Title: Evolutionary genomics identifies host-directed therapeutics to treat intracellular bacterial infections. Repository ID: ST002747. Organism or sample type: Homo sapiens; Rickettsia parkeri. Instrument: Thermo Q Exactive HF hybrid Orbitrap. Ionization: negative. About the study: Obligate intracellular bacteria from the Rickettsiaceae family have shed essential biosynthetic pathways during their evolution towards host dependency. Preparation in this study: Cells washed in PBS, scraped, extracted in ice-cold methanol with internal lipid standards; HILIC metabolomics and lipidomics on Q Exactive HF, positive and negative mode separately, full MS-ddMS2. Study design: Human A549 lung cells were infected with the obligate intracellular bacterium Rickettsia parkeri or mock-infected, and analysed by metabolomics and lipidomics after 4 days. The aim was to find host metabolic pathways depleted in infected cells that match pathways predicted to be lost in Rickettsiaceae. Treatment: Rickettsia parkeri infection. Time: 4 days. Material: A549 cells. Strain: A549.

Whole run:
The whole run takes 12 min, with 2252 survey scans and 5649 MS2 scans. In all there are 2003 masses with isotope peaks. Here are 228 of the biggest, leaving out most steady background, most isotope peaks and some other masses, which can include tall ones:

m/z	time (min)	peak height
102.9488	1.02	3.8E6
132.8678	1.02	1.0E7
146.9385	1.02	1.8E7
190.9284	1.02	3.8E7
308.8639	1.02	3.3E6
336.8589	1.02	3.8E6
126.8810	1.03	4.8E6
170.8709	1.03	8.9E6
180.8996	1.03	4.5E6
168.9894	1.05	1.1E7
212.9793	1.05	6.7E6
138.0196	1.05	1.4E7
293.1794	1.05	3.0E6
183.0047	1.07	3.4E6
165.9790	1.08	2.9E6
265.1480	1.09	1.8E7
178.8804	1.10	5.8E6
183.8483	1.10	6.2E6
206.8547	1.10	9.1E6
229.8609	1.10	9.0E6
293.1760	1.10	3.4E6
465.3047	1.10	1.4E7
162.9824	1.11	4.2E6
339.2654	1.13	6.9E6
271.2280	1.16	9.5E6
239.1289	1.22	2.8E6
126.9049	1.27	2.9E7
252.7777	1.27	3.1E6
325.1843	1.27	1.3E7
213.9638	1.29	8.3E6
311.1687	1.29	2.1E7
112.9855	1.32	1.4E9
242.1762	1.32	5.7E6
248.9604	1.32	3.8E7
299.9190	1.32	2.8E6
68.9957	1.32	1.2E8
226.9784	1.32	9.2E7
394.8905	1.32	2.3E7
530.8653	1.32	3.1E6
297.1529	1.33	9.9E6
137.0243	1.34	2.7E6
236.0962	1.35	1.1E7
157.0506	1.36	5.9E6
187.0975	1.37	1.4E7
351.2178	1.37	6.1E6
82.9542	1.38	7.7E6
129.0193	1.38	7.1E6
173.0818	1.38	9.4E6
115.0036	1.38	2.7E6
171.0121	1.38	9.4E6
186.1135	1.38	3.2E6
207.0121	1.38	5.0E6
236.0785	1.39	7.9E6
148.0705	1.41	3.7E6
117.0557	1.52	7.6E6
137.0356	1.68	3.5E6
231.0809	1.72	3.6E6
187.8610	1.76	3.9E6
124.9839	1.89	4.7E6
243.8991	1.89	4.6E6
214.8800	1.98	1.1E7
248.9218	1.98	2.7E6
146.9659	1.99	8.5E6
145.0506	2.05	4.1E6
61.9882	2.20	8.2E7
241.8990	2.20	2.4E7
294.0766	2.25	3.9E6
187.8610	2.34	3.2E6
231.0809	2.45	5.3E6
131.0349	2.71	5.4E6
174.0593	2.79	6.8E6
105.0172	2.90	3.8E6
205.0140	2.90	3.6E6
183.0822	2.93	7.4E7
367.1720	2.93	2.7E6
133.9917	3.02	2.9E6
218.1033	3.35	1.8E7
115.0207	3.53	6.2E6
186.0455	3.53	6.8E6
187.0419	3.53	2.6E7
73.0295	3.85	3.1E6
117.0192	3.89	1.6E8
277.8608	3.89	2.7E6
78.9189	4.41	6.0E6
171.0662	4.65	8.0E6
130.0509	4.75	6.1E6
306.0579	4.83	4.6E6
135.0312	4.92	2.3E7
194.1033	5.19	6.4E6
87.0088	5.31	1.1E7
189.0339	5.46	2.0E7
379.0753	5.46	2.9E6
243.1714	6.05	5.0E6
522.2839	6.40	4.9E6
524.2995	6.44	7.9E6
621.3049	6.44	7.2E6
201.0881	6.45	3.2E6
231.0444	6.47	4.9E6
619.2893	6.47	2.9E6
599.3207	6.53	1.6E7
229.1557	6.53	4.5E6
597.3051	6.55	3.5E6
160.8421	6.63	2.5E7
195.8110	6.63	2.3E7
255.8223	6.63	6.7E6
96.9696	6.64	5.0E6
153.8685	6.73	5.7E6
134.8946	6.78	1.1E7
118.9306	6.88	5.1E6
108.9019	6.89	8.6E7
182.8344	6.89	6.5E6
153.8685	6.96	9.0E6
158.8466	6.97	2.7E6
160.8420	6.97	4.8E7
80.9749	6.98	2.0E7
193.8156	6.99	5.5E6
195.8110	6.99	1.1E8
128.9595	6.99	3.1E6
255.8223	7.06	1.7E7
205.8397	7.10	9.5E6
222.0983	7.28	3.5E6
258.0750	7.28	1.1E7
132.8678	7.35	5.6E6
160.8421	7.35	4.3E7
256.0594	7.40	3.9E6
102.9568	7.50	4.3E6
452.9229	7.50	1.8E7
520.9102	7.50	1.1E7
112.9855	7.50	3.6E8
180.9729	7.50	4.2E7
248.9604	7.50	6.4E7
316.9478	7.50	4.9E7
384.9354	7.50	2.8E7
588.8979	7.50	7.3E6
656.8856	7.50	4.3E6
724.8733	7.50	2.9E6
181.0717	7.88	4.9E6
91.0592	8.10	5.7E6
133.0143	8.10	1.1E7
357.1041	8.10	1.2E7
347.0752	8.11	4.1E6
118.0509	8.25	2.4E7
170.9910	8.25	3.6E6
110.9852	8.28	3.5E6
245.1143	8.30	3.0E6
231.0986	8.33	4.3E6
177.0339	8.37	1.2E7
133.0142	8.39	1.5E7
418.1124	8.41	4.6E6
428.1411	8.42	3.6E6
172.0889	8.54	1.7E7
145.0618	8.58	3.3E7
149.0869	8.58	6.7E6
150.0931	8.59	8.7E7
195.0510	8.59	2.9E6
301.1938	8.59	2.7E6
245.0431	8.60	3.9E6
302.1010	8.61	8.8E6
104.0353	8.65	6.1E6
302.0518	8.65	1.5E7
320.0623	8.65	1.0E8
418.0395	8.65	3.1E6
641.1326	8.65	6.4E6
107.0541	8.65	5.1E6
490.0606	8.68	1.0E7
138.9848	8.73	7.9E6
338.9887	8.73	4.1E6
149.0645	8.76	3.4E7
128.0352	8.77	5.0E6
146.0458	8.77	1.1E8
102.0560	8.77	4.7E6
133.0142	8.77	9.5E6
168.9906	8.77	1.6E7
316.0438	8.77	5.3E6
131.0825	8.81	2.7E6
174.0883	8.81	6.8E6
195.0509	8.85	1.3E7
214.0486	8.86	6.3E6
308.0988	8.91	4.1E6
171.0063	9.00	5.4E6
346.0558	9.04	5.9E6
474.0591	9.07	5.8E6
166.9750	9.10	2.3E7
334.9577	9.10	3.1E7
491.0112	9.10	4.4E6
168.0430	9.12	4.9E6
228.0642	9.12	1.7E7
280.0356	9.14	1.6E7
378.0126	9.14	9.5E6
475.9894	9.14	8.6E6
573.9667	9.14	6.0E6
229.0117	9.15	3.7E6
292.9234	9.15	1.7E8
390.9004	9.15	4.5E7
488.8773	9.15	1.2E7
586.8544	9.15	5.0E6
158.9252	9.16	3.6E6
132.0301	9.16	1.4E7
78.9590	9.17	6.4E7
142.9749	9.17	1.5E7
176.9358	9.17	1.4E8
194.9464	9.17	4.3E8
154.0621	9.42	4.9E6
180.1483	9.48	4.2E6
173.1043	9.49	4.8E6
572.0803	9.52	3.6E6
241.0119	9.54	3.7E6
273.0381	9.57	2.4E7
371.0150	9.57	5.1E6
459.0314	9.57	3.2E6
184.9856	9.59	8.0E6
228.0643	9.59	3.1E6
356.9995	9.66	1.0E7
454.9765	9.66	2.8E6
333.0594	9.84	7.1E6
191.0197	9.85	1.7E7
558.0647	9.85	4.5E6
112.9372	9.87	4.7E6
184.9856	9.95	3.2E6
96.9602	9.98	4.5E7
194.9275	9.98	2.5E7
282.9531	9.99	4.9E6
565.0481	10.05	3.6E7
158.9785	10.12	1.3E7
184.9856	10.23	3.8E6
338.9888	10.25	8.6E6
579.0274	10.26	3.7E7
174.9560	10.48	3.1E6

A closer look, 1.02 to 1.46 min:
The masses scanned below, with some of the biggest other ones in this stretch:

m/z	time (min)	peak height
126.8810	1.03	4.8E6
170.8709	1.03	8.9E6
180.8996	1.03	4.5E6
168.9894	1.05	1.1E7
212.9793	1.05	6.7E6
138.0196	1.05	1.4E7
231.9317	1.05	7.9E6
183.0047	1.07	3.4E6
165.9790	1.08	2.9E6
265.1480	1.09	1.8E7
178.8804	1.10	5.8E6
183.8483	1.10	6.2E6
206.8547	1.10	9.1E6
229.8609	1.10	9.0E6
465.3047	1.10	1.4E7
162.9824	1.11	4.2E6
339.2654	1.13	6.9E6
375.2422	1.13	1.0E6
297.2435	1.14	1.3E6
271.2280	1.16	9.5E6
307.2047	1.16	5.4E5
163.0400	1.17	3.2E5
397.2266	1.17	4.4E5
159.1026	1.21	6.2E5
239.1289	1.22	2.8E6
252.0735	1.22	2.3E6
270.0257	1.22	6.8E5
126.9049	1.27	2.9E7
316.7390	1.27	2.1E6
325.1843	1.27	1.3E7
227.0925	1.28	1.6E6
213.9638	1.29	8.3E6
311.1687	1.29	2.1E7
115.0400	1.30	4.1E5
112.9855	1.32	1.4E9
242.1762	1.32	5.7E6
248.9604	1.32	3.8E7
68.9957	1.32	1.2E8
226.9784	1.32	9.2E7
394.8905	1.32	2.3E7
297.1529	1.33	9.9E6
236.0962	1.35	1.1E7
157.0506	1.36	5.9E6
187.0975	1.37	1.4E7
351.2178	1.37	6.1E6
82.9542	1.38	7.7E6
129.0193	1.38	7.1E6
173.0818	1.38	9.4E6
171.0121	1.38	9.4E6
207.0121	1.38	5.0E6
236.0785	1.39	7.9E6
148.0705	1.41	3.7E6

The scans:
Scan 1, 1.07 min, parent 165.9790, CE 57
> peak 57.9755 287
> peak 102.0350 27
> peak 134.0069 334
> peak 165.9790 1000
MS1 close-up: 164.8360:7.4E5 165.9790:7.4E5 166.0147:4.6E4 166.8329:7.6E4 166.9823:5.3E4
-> [M-H]- of C7H5NS2: 2-Mercaptobenzothiazole, Sc1nc2ccccc2s1. Class: Benzothiazoles.
Structure candidates for C7H5NS2 [M-H]-, most likely first:
2-Mercaptobenzothiazole, Sc1nc2ccccc2s1, p=0.91
none of these, p=0.09
Peaks:
m/z 165.9790 C7H4NS2- precursor
m/z 134.0069 C7H4NS- (S lost)
m/z 102.0350 C7H4N- (S2 lost)
m/z 57.9755 CNS-

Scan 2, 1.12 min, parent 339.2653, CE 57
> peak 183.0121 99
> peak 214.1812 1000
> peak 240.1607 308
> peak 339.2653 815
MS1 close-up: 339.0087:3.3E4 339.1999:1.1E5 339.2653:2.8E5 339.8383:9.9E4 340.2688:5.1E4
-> Ion formula C19H35N2O3-; adduct and structure open.
Peaks:
m/z 339.2653 C19H35N2O3- precursor
m/z 240.1607 C13H22NO3- (C6H13N lost)
m/z 214.1812 C12H24NO2-

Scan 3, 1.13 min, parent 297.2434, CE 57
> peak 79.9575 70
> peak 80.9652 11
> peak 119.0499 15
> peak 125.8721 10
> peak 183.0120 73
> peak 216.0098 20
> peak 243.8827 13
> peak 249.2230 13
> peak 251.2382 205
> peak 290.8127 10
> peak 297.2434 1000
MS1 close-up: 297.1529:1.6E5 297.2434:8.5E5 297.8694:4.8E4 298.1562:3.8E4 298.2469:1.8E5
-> Ion formula C18H33O3-; adduct and structure open. Class: Fatty Acyls.
Peaks:
m/z 297.2434 C18H33O3- precursor
m/z 251.2382 C17H31O- (CH2O2 lost)
m/z 249.2230 C17H29O- (CH4O2 lost)
m/z 119.0499 C8H7O-

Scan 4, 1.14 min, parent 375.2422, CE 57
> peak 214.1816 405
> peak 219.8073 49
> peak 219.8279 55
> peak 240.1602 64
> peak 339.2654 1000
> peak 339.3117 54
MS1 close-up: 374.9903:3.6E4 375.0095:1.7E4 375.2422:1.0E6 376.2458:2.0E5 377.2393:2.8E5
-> Likely formula C19H36N2O3 ([M+Cl]-, ion C19H36ClN2O3-).
Structure candidates for C19H36N2O3 [M+Cl]-, most likely first:
CUDA (internal standard), O=C(O)CCCCCCCCCCCNC(=O)NC1CCCCC1, p=0.08
CCC=CCCNC(=O)NCCCCCCCCCCCC(=O)O (in silico), p=0.03
none of these, p=0.89
Peaks:
m/z 339.2654 C19H35N2O3- (HCl lost)
m/z 240.1602 C13H22NO3-
m/z 214.1816 C12H24NO2-

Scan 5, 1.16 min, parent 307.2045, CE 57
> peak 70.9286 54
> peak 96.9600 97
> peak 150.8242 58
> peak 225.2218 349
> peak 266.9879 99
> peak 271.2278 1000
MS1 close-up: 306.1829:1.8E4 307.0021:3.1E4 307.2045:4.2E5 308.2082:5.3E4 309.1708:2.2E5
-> Ion formula C16H32ClO3-; adduct and structure open.
Structure candidates for C16H32O3 [M+Cl]-, most likely first:
hydroxyhexadecanoate, CCCCCCCCCCCCCCC(O)C(=O)O, p=0.11
none of these, p=0.89
Peaks:
m/z 271.2278 C16H31O3- (HCl lost)
m/z 225.2218 C15H29O- (CH3ClO2 lost)

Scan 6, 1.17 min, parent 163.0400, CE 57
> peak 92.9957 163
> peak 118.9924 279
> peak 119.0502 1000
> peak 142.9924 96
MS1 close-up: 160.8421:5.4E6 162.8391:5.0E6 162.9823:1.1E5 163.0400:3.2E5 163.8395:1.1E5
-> Likely formula C9H8O3 ([M-H]-, ion C9H7O3-).
Structure candidates for C9H8O3 [M-H]-, most likely first:
3-hydroxycinnamic acid, O=C(O)C=Cc1cccc(O)c1, p=0.07
4-Acetylbenzoic acid, CC(=O)c1ccc(C(=O)O)cc1, p=0.05
3-oxo-3-phenylpropionic acid, O=C(O)CC(=O)c1ccccc1, p=0.05
p-coumaric acid, O=C(O)C=Cc1ccc(O)cc1, p=0.04
none of these, p=0.79
Peaks:
m/z 119.0502 C8H7O- (CO2 lost)

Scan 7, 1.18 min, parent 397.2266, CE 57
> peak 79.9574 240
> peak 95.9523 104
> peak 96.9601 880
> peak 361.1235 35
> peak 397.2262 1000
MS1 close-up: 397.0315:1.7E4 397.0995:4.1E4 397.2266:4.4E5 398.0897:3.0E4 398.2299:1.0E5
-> Ion formula C18H37O7S-; adduct and structure open.
Peaks:
m/z 397.2262 C18H37O7S- precursor
m/z 96.9601 HO4S-

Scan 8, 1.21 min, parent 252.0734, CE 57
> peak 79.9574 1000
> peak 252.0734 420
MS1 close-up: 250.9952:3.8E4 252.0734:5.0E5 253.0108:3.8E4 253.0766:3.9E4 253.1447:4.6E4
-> Likely formula C9H19NO3S2 ([M-H]-, ion C9H18NO3S2-).

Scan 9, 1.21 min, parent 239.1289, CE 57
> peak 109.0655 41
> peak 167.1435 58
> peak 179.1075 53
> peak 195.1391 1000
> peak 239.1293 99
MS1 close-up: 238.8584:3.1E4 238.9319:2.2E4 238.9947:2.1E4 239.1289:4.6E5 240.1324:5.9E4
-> Likely formula C13H20O4 ([M-H]-, ion C13H19O4-).
Structure candidates for C13H20O4 [M-H]-, most likely first:
CC(C)CC(=O)C1=C(O)C(CC(C)C)OC1=O, p=0.08
2-heptyl-4-methylidene-5-oxooxolane-3-carboxylic acid, C=C1C(=O)OC(CCCCCCC)C1C(=O)O, p=0.03
none of these, p=0.89
Peaks:
m/z 239.1293 C13H19O4- precursor
m/z 195.1391 C12H19O2- (CO2 lost)
m/z 179.1075 C11H15O2- (C2H4O2 lost)
m/z 167.1435 C11H19O- (C2O3 lost)
m/z 109.0655 C7H9O-

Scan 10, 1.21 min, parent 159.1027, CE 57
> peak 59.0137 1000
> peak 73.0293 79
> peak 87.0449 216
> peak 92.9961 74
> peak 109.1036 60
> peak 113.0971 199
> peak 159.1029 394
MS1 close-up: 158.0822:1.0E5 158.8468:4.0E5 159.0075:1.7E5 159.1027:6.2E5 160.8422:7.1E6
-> Ion formula C8H15O3-; adduct and structure open.
Peaks:
m/z 159.1029 C8H15O3- precursor
m/z 113.0971 C7H13O- (CH2O2 lost)
m/z 87.0449 C4H7O2- (C4H8O lost)
m/z 73.0293 C3H5O2- (C5H10O lost)
m/z 59.0137 C2H3O2-

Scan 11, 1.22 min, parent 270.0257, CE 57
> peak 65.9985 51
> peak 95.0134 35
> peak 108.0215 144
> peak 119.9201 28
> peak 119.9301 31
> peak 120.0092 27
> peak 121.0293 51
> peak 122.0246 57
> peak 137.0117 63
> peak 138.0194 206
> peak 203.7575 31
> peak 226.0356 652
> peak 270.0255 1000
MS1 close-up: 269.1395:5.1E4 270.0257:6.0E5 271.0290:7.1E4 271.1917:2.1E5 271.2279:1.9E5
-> Likely formula C10H9NO8 ([M-H]-, ion C10H8NO8-). Class: Benzene and substituted derivatives.
Peaks:
m/z 270.0255 C10H8NO8- precursor
m/z 226.0356 C9H8NO6- (CO2 lost)
m/z 138.0194 C6H4NO3-
m/z 122.0246 C6H4NO2-
m/z 121.0293 C7H5O2-
m/z 108.0215 C6H4O2-•
m/z 95.0134 C5H3O2-
m/z 65.9985 C3NO-

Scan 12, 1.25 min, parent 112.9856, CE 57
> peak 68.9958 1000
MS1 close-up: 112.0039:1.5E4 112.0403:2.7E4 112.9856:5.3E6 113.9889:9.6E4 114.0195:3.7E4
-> [M-H]- of C2HF3O2, probably Trifluoroacetic acid, O=C(O)C(F)(F)F. Class: Carboxylic acids and derivatives. This scan alone may not settle the call.
Structure candidates for C2HF3O2 [M-H]-, most likely first:
Trifluoroacetic acid, O=C(O)C(F)(F)F, p=0.76
none of these, p=0.24
Peaks:
m/z 68.9958 CF3- (CO2 lost)

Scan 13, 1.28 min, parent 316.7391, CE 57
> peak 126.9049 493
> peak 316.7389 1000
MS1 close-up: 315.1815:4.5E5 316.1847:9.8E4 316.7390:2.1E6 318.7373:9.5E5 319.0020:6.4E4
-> Likely inorganic or metal-containing ion.

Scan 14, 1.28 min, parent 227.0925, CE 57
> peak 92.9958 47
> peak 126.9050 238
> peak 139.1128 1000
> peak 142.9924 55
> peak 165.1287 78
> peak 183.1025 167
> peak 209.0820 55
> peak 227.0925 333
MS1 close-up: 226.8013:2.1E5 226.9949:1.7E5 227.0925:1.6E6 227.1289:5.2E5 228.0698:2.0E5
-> Likely formula C11H16O5 ([M-H]-, ion C11H15O5-).
Peaks:
m/z 227.0925 C11H15O5- precursor
m/z 209.0820 C11H13O4- (H2O lost)
m/z 183.1025 C10H15O3- (CO2 lost)
m/z 139.1128 C9H15O- (C2O4 lost)

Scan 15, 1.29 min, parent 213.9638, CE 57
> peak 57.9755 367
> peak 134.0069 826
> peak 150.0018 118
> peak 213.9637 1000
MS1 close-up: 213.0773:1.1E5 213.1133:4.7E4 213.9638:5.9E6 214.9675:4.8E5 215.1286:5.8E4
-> Likely formula C7H5NO3S2 ([M-H]-, ion C7H4NO3S2-). Class: Benzothiazoles.
Structure candidates for C7H5NO3S2 [M-H]-, most likely first:
2-Benzothiazolesulfonic acid, O=S(=O)(O)c1nc2ccccc2s1, p=0.50
none of these, p=0.50
Peaks:
m/z 213.9637 C7H4NO3S2- precursor
m/z 150.0018 C7H4NOS- (O2S lost)
m/z 134.0069 C7H4NS- (SO3 lost)
m/z 57.9755 CNS-

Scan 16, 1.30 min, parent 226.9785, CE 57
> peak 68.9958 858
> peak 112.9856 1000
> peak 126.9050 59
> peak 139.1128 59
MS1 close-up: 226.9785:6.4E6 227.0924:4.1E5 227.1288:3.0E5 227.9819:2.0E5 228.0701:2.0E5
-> Comes out with scan 12, and together they fit one molecule, C2HF3O2, as [M-H]- there and [2M-H]- here. So this ion is probably C4HF6O4-.
Peaks:
m/z 112.9856 C2F3O2-
m/z 68.9958 CF3-

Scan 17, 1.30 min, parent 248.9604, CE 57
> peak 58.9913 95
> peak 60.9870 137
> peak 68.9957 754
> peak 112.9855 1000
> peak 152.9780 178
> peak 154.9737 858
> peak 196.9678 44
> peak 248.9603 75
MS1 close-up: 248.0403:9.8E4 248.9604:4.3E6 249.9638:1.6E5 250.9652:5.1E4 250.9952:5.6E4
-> Elutes with scan 12, and together they fit one molecule, C2HF3O2, as [M-H]- there and [2M+Na-2H]- here. So this ion is probably C4F6NaO4-.
Peaks:
m/z 248.9603 C4F6NaO4- precursor
m/z 154.9737 C2F4NaO2- (C2F2O2 lost)
m/z 112.9855 C2F3O2-
m/z 68.9957 CF3-

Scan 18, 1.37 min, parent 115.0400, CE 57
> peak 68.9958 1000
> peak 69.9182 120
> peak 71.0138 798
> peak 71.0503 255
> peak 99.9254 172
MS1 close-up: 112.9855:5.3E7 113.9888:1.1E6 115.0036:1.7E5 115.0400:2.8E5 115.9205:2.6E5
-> Likely formula C5H8O3 ([M-H]-, ion C5H7O3-). Much of the strong signal is not assigned to this ion. The spectrum may be mixed.

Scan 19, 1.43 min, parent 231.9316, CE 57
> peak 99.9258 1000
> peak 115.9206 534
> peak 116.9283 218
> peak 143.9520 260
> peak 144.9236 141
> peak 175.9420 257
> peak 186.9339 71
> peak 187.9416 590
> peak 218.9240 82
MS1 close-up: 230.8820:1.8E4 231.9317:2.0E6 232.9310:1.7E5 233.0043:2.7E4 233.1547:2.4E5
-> Likely inorganic or metal-containing ion.

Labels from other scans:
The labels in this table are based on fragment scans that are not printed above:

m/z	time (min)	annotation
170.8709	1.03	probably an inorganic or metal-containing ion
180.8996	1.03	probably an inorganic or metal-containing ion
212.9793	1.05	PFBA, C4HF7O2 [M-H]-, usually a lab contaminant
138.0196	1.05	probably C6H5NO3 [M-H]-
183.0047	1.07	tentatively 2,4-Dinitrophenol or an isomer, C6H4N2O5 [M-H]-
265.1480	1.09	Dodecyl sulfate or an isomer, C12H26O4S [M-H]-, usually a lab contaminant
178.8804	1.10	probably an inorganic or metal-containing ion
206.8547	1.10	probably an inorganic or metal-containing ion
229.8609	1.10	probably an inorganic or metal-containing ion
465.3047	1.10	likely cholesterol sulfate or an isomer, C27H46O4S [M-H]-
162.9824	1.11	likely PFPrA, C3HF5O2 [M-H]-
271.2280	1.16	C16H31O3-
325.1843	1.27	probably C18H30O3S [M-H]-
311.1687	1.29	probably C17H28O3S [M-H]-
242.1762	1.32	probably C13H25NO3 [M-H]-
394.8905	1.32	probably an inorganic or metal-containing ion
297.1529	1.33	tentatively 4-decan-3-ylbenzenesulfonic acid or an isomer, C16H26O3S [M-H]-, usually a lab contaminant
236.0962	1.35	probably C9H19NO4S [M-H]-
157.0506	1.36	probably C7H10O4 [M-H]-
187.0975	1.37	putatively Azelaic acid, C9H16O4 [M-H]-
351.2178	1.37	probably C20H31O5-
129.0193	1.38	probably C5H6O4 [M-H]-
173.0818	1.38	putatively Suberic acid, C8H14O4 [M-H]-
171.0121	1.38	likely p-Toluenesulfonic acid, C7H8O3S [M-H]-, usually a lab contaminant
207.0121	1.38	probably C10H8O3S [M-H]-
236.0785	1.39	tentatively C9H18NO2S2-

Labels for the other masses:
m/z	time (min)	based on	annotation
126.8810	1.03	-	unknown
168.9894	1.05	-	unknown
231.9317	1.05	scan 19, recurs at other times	probably an inorganic or metal-containing ion (perhaps background, or a peak's tail)
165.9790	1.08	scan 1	2-Mercaptobenzothiazole, C7H5NS2 [M-H]-, usually a lab contaminant
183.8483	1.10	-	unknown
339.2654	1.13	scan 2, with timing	probably [M-H]- of the molecule that gives 375.2422 (C19H36N2O3)
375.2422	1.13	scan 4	probably C19H36N2O3 [M+Cl]-
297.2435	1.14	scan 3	C18H33O3-
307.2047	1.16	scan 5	C16H32ClO3-
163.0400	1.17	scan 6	probably C9H8O3 [M-H]-
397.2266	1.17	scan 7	C18H37O7S-
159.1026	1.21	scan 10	C8H15O3-
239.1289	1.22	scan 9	probably C13H20O4 [M-H]-
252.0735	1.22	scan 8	probably C9H19NO3S2 [M-H]-
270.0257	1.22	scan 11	probably C10H9NO8 [M-H]-
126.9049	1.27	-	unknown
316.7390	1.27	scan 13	probably an inorganic or metal-containing ion
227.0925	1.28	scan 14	probably C11H16O5 [M-H]-
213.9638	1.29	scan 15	probably C7H5NO3S2 [M-H]-
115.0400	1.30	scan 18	probably C5H8O3 [M-H]- (the spectrum may be mixed)
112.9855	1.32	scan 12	likely Trifluoroacetic acid, C2HF3O2 [M-H]-, usually a lab contaminant
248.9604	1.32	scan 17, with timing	probably [2M+Na-2H]- of the molecule that gives 112.9855 (likely Trifluoroacetic acid), usually a lab contaminant
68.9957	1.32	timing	probably an in-source fragment of the molecule that gives 112.9855 (likely Trifluoroacetic acid), usually a lab contaminant
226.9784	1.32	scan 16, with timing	probably [2M-H]- of the molecule that gives 112.9855 (likely Trifluoroacetic acid), usually a lab contaminant
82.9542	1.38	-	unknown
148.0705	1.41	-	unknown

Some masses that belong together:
- At 1.13 min, 2 masses probably come from one molecule, C19H36N2O3: 375.2422 [M+Cl]- and 339.2654 [M-H]-.
- At 1.32 min, 4 masses probably come from one molecule, likely Trifluoroacetic acid (C2HF3O2), usually a lab contaminant: 112.9855 [M-H]-, 226.9784 [2M-H]-, 248.9604 [2M+Na-2H]- and 68.9957 fragment.